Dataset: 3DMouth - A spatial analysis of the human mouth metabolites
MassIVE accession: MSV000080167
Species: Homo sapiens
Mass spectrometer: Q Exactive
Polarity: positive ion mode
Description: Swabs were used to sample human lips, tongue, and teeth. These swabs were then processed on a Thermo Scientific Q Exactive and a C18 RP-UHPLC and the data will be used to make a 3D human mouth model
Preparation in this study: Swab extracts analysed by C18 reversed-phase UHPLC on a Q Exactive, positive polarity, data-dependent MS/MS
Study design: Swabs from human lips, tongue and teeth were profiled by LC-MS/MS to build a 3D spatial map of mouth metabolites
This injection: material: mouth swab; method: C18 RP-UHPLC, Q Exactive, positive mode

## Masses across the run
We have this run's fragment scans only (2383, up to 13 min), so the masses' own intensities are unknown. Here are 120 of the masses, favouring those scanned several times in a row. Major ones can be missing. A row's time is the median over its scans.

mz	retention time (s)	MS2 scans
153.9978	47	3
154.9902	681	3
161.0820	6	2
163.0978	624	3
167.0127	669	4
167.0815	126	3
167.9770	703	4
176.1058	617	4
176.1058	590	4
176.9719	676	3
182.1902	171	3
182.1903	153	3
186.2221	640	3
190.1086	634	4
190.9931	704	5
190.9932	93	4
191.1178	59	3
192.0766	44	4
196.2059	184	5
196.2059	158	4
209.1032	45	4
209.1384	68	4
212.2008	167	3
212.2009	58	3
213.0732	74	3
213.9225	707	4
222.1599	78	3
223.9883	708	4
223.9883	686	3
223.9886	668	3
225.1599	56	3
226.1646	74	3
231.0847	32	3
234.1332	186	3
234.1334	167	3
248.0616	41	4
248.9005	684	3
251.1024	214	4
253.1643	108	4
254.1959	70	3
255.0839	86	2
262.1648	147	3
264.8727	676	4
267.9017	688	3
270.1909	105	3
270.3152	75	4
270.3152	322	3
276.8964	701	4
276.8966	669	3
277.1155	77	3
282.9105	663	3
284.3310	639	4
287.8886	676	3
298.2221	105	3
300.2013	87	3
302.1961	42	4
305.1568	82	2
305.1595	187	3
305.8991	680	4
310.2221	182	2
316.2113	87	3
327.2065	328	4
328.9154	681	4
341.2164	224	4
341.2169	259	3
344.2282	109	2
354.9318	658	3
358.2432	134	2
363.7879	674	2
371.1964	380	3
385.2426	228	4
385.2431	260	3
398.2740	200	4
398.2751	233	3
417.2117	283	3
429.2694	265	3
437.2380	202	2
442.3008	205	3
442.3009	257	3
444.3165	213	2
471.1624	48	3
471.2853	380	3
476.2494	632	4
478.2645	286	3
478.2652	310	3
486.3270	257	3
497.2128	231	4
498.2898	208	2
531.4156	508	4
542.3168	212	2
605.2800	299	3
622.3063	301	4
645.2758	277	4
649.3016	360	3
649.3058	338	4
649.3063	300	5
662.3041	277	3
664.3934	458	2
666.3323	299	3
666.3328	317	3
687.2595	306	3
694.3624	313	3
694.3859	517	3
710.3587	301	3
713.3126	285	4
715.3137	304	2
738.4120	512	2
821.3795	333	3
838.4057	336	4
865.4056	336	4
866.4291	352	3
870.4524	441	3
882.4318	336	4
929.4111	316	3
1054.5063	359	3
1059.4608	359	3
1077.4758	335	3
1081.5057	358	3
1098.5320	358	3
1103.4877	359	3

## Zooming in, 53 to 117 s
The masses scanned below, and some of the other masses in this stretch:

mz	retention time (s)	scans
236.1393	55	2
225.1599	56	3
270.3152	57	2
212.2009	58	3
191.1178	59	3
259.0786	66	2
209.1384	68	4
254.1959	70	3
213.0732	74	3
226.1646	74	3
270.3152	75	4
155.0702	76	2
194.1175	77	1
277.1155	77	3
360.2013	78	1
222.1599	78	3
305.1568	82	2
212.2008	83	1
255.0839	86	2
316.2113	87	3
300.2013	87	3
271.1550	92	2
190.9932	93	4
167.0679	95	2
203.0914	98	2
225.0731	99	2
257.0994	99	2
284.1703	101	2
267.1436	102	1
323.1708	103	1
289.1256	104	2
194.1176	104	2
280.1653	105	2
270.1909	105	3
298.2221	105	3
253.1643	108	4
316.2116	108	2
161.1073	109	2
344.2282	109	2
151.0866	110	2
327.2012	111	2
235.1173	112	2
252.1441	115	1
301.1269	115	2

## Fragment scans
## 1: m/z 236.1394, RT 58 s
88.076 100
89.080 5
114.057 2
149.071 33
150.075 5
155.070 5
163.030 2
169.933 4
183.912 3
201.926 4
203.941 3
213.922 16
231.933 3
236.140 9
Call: Ion C12H18N3O2+, likely [M+H]+ of C12H17N3O2; structure open. Confidence 0.96.
Fragment ions:
88.076 C4H10NO+
149.071 C8H9N2O+
236.140 C12H18N3O2+ precursor
Candidates for C12H17N3O2 [M+H]+, with the chance of each:
N-(3-amino-4-methylphenyl)morpholine-4-carboxamide, Cc1ccc(NC(=O)N2CCOCC2)cc1N: 0.23
N-(5-amino-2-methylphenyl)morpholine-4-carboxamide, Cc1ccc(N)cc1NC(=O)N1CCOCC1: 0.05
other: 0.72

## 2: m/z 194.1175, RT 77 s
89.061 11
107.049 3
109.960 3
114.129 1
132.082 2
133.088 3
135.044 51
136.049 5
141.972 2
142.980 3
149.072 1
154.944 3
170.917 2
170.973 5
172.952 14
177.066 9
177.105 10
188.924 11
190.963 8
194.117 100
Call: Composition C11H16NO2+; not identified further. Confidence 0.98.
Fragment ions:
107.049 C7H7O+
135.044 C8H7O2+
194.117 C11H16NO2+ precursor

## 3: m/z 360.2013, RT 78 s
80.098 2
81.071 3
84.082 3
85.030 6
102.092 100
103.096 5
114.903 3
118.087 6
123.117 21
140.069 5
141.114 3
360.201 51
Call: Ion C17H30NO7+, likely [M+H]+ of C17H29NO7; structure open. Confidence 0.90.
Fragment ions:
85.030 C4H5O2+
102.092 C5H12NO+
118.087 C5H12NO2+
123.117 C9H15+
140.069 C7H10NO2+
360.201 C17H30NO7+ precursor
Candidates for C17H29NO7 [M+H]+, with the chance of each:
CC1(C)CC(OC(=O)CC(CC(=O)O)C(=O)O)CC(C)(C)N1CCO (in silico): 0.13
other: 0.87

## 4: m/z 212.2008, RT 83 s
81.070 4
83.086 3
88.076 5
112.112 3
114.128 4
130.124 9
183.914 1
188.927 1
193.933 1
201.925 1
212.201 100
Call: Ion C13H26NO+, likely [M+H]+ of C13H25NO; structure open. Confidence 0.98.
Fragment ions:
81.070 C6H9+
83.086 C6H11+
88.076 C4H10NO+
112.112 C7H14N+
114.128 C7H16N+
130.124 C7H16NO+
212.201 C13H26NO+ precursor
Candidates for C13H25NO [M+H]+, with the chance of each:
N-cyclohexyl-N,4-dimethylpentanamide, CC(C)CCC(=O)N(C)C1CCCCC1: 0.15
other: 0.85

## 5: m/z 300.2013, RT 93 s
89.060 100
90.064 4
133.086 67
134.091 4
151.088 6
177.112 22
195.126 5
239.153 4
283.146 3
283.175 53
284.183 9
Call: Best structure, with high confidence: Hexaethylene glycol, OCCOCCOCCOCCOCCOCCO (C12H26O7, [M+NH4]+). Confidence 0.94.
Fragment ions:
89.060 C4H9O2+ (piece *CCOCCO)
283.175 C12H27O7+
Candidates for C12H26O7 [M+NH4]+, with the chance of each:
Hexaethylene glycol, OCCOCCOCCOCCOCCOCCO: 0.94
other: 0.06

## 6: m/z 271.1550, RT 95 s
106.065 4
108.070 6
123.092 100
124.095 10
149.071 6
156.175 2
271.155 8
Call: Ion C15H19N4O+, likely [M+H]+ of C15H18N4O; structure open. Confidence 0.91.
Fragment ions:
106.065 C7H8N+
123.092 C7H11N2+
149.071 C8H9N2O+
271.155 C15H19N4O+ precursor
Candidates for C15H18N4O [M+H]+, with the chance of each:
1,3-bis(5-amino-2-methylphenyl)urea, Cc1ccc(N)cc1NC(=O)Nc1cc(N)ccc1C: 0.12
1,3-bis(3-amino-4-methylphenyl)urea, Cc1ccc(NC(=O)Nc2ccc(C)c(N)c2)cc1N: 0.12
1,3-bis(3-amino-2-methylphenyl)urea, Cc1c(N)cccc1NC(=O)Nc1cccc(N)c1C: 0.06
1-(3-amino-4-methylphenyl)-3-(5-amino-2-methylphenyl)urea, Cc1ccc(NC(=O)Nc2cc(N)ccc2C)cc1N: 0.04
other: 0.66

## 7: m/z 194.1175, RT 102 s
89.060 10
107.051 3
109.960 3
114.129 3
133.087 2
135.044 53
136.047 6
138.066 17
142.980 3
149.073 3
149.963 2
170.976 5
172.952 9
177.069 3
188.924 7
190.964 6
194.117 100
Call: Composition C11H16NO2+; not identified further. Confidence 0.99.
Fragment ions:
107.051 C7H7O+
135.044 C8H7O2+
194.117 C11H16NO2+ precursor

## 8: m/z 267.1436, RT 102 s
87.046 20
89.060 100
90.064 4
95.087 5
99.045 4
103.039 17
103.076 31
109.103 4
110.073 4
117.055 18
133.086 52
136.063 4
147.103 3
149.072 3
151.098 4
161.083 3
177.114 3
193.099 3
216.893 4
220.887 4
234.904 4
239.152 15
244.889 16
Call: Ion C11H23O7+, likely [M+H]+ of C11H22O7; structure open. Confidence 0.98.
Fragment ions:
87.046 C4H7O2+
89.060 C4H9O2+
95.087 C7H11+
99.045 C5H7O2+
103.039 C4H7O3+
103.076 C5H11O2+
109.103 C8H13+
117.055 C5H9O3+
239.152 C10H23O6+
Candidates for C11H22O7 [M+H]+, with the chance of each:
O=COCCOCCOCCOCCOCCO (in silico): 0.11
other: 0.89

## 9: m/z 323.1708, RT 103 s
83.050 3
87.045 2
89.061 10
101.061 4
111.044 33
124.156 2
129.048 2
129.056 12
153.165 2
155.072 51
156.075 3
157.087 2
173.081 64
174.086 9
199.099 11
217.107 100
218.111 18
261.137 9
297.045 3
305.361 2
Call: Composition C14H27O8+; not identified further. Confidence 0.98.
Fragment ions:
89.061 C4H9O2+
111.044 C6H7O2+
129.056 C6H9O3+
173.081 C8H13O4+
217.107 C10H17O5+
261.137 C12H21O6+

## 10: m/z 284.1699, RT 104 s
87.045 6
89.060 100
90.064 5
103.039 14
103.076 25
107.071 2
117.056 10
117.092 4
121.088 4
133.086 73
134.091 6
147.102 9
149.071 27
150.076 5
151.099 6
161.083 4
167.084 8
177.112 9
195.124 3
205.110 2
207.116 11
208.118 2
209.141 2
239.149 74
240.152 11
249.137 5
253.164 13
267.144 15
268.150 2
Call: Elutes with scan 8, and together they fit one molecule, C11H22O7, as [M+H]+ there and [M+NH4]+ here. That would make the ion C11H26NO7+.
Fragment ions:
87.045 C4H7O2+
89.060 C4H9O2+
103.039 C4H7O3+
103.076 C5H11O2+
117.056 C5H9O3+
147.102 C7H15O3+
151.099 C6H15O4+
177.112 C8H17O4+
239.149 C10H23O6+
249.137 C11H21O6+
267.144 C11H23O7+
Candidates for C11H22O7 [M+NH4]+, with the chance of each:
O=COCCOCCOCCOCCOCCO (in silico): 0.18
other: 0.82

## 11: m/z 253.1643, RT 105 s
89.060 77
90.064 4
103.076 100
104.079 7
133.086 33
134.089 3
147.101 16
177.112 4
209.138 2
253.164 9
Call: Likely 2,5,8,11,14-Pentaoxahexadecan-16-ol, COCCOCCOCCOCCOCCO or a close isomer (C11H24O6, [M+H]+). Confidence 0.84.
Fragment ions:
89.060 C4H9O2+
103.076 C5H11O2+
147.101 C7H15O3+
177.112 C8H17O4+
253.164 C11H25O6+ precursor
Candidates for C11H24O6 [M+H]+, with the chance of each:
2,5,8,11,14-Pentaoxahexadecan-16-ol, COCCOCCOCCOCCOCCO: 0.42
other: 0.58

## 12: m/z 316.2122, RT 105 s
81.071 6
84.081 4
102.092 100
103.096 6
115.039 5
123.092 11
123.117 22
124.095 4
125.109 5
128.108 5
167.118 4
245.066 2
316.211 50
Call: Ion C16H30NO5+, likely [M+H]+ of C16H29NO5; structure open. Confidence 0.92. Class: Fatty Acyls.
Fragment ions:
81.071 C6H9+
84.081 C5H10N+
102.092 C5H12NO+
115.039 C5H7O3+
123.117 C9H15+
128.108 C7H14NO+
316.211 C16H30NO5+ precursor
Candidates for C16H29NO5 [M+H]+, with the chance of each:
COC(=O)CCC(=O)OCCN1C(C)(C)CC(O)CC1(C)C: 0.11
CC1(C)CC(OC(=O)CCCC(=O)O)CC(C)(C)N1CCO (in silico): 0.03
COC(=O)CCC(=O)OC1CC(C)(C)N(CCO)C(C)(C)C1 (in silico): 0.03
other: 0.83

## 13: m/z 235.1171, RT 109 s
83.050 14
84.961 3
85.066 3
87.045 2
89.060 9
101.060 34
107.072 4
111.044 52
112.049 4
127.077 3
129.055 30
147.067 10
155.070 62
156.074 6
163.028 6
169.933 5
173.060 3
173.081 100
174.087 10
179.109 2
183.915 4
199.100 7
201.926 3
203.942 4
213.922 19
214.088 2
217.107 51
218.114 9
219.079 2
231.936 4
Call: Ion C10H19O6+, likely [M+H]+ of C10H18O6; structure open. Confidence 0.98.
Fragment ions:
83.050 C5H7O+
89.060 C4H9O2+
101.060 C5H9O2+
107.072 C4H11O3+
111.044 C6H7O2+
129.055 C6H9O3+
147.067 C6H11O4+
173.081 C8H13O4+
199.100 C10H15O4+
217.107 C10H17O5+
Candidates for C10H18O6 [M+H]+, with the chance of each:
6-[2-(2-hydroxyethoxy)ethoxy]-6-oxohexanoic acid, O=C(O)CCCCC(=O)OCCOCCO: 0.52
bis(2-hydroxyethyl) hexanedioate, O=C(CCCCC(=O)OCCO)OCCO: 0.18
other: 0.30

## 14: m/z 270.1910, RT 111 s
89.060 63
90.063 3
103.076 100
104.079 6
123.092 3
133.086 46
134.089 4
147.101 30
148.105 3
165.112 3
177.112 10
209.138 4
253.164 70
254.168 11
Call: Comes out with scan 11, and together they fit one molecule, C11H24O6, as [M+H]+ there and [M+NH4]+ here. Best structure, with high confidence: 2,5,8,11,14-Pentaoxahexadecan-16-ol, COCCOCCOCCOCCOCCO (C11H24O6, [M+NH4]+). Confidence 0.95.
Fragment ions:
89.060 C4H9O2+
103.076 C5H11O2+ (piece *CCOCCOC)
147.101 C7H15O3+ (piece *CCOCCOCCOC)
177.112 C8H17O4+
209.138 C9H21O5+
253.164 C11H25O6+
Candidates for C11H24O6 [M+NH4]+, with the chance of each:
2,5,8,11,14-Pentaoxahexadecan-16-ol, COCCOCCOCCOCCOCCO: 0.95
other: 0.05

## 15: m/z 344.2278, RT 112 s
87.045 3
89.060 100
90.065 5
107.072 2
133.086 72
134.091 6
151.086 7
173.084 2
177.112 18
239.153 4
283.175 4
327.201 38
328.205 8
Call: Best structure, with high confidence: heptaethylene glycol, OCCOCCOCCOCCOCCOCCOCCO (C14H30O8, [M+NH4]+). Confidence 0.96.
Fragment ions:
89.060 C4H9O2+ (piece *CCOCCO)
177.112 C8H17O4+ (piece *CCOCCOCCOCCO)
327.201 C14H31O8+
Candidates for C14H30O8 [M+NH4]+, with the chance of each:
heptaethylene glycol, OCCOCCOCCOCCOCCOCCOCCO: 0.96
other: 0.04

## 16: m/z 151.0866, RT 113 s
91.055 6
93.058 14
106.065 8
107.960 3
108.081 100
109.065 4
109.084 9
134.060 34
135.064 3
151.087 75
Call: Ion C8H11N2O+, likely [M+H]+ of C8H10N2O; structure open. Confidence 0.99.
Fragment ions:
91.055 C7H7+
106.065 C7H8N+
108.081 C7H10N+
134.060 C8H8NO+
151.087 C8H11N2O+ precursor
Candidates for C8H10N2O [M+H]+, with the chance of each:
(4-methylphenyl)urea, Cc1ccc(NC(N)=O)cc1: 0.16
(3-methylphenyl)urea, Cc1cccc(NC(N)=O)c1: 0.05
(2-methylphenyl)urea, Cc1ccccc1NC(N)=O: 0.05
other: 0.74

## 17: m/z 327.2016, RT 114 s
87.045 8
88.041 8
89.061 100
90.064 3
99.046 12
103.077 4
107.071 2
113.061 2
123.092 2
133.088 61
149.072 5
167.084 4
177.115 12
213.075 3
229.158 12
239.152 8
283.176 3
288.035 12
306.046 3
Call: Elutes with scan 15, and the two masses fit one molecule, C14H30O8, as [M+NH4]+ there and [M+H]+ here. Best structure, with high confidence: heptaethylene glycol, OCCOCCOCCOCCOCCOCCOCCO (C14H30O8, [M+H]+). Confidence 0.96.
Fragment ions:
87.045 C4H7O2+
89.061 C4H9O2+ (piece *CCOCCO)
99.046 C5H7O2+
239.152 C10H23O6+ (piece *OCCOCCOCCOCCOCCO)
Candidates for C14H30O8 [M+H]+, with the chance of each:
heptaethylene glycol, OCCOCCOCCOCCOCCOCCOCCO: 0.96
other: 0.04

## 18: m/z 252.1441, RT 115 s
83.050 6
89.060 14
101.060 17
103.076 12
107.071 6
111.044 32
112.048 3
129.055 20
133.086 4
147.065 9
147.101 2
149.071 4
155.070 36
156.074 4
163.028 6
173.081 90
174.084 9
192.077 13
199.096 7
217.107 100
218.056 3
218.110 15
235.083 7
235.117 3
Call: Elutes with scan 13, and the two masses fit one molecule, C10H18O6, as [M+H]+ there and [M+NH4]+ here. [M+NH4]+ of C10H18O6; a weak lead is 6-[2-(2-hydroxyethoxy)ethoxy]-6-oxohexanoic acid, O=C(O)CCCCC(=O)OCCOCCO or something close to it. Confidence 0.52.
Fragment ions:
83.050 C5H7O+
89.060 C4H9O2+
101.060 C5H9O2+
103.076 C5H11O2+
107.071 C4H11O3+
111.044 C6H7O2+
129.055 C6H9O3+
147.065 C6H11O4+
173.081 C8H13O4+
199.096 C10H15O4+
217.107 C10H17O5+
Candidates for C10H18O6 [M+NH4]+, with the chance of each:
6-[2-(2-hydroxyethoxy)ethoxy]-6-oxohexanoic acid, O=C(O)CCCCC(=O)OCCOCCO: 0.41
bis(2-hydroxyethyl) hexanedioate, O=C(CCCCC(=O)OCCO)OCCO: 0.22
bis(2-hydroxyethyl) 3-methylpentanedioate, CC(CC(=O)OCCO)CC(=O)OCCO: 0.04
other: 0.33

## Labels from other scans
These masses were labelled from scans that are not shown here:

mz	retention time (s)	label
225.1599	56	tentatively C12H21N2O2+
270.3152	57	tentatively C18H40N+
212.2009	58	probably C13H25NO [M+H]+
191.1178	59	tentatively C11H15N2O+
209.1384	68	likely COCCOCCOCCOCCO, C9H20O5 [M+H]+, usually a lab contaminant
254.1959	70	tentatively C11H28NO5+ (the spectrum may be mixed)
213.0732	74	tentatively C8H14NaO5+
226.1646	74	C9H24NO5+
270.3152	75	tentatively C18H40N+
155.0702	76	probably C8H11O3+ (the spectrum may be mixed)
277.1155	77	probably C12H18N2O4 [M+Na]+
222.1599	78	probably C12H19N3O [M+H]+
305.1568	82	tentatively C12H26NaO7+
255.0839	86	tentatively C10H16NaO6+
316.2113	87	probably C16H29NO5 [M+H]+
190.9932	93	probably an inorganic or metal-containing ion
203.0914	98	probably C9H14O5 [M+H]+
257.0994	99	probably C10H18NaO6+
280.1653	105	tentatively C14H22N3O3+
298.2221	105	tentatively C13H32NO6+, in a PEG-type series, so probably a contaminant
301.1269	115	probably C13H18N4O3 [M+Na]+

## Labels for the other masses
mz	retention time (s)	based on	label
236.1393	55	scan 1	probably C12H17N3O2 [M+H]+
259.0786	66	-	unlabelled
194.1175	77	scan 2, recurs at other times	C11H16NO2+ (perhaps background, or a peak's tail)
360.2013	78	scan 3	probably C17H29NO7 [M+H]+
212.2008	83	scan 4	probably C13H25NO [M+H]+
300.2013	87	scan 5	Hexaethylene glycol, C12H26O7 [M+NH4]+, usually a lab contaminant
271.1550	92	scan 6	probably C15H18N4O [M+H]+
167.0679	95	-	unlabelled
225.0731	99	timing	probably [M+Na]+ of the molecule that gives 203.0914 (C9H14O5)
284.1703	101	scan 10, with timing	probably [M+NH4]+ of the molecule that gives 267.1436 (C11H22O7)
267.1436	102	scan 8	probably C11H22O7 [M+H]+
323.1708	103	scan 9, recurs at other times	C14H27O8+ (perhaps background, or a peak's tail)
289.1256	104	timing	probably [M+Na]+ of the molecule that gives 267.1436 (C11H22O7)
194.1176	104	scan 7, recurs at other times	C11H16NO2+ (perhaps background, or a peak's tail)
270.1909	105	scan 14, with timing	probably [M+NH4]+ of the molecule that gives 253.1643 (likely 2,5,8,11,14-Pentaoxahexadecan-16-ol or an isomer), usually a lab contaminant
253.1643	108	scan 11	likely 2,5,8,11,14-Pentaoxahexadecan-16-ol or an isomer, C11H24O6 [M+H]+, usually a lab contaminant
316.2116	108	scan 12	probably C16H29NO5 [M+H]+
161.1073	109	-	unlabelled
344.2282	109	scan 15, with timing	probably [M+NH4]+ of the molecule that gives 327.2012 (heptaethylene glycol), usually a lab contaminant
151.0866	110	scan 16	probably C8H10N2O [M+H]+
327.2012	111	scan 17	heptaethylene glycol, C14H30O8 [M+H]+, usually a lab contaminant
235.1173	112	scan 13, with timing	probably [M+H]+ of the molecule that gives 252.1441 (C10H18O6), usually a lab contaminant
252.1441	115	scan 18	tentatively 6-[2-(2-hydroxyethoxy)ethoxy]-6-oxohexanoic acid or an isomer, C10H18O6 [M+NH4]+, usually a lab contaminant

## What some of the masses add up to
- At 98 s, 2 masses probably come from one molecule, C9H14O5: 203.0914 [M+H]+ and 225.0731 [M+Na]+.
- At 102 s, 3 masses probably come from one molecule, C11H22O7: 267.1436 [M+H]+, 289.1256 [M+Na]+ and 284.1703 [M+NH4]+.
- At 108 s, 2 masses probably come from one molecule, likely 2,5,8,11,14-Pentaoxahexadecan-16-ol or an isomer (C11H24O6), usually a lab contaminant: 253.1643 [M+H]+ and 270.1909 [M+NH4]+.
- At 111 s, 2 masses probably come from one molecule, heptaethylene glycol (C14H30O8), usually a lab contaminant: 327.2012 [M+H]+ and 344.2282 [M+NH4]+.
- At 115 s, 2 masses probably come from one molecule, tentatively 6-[2-(2-hydroxyethoxy)ethoxy]-6-oxohexanoic acid or an isomer (C10H18O6), usually a lab contaminant: 252.1441 [M+NH4]+ and 235.1173 [M+H]+.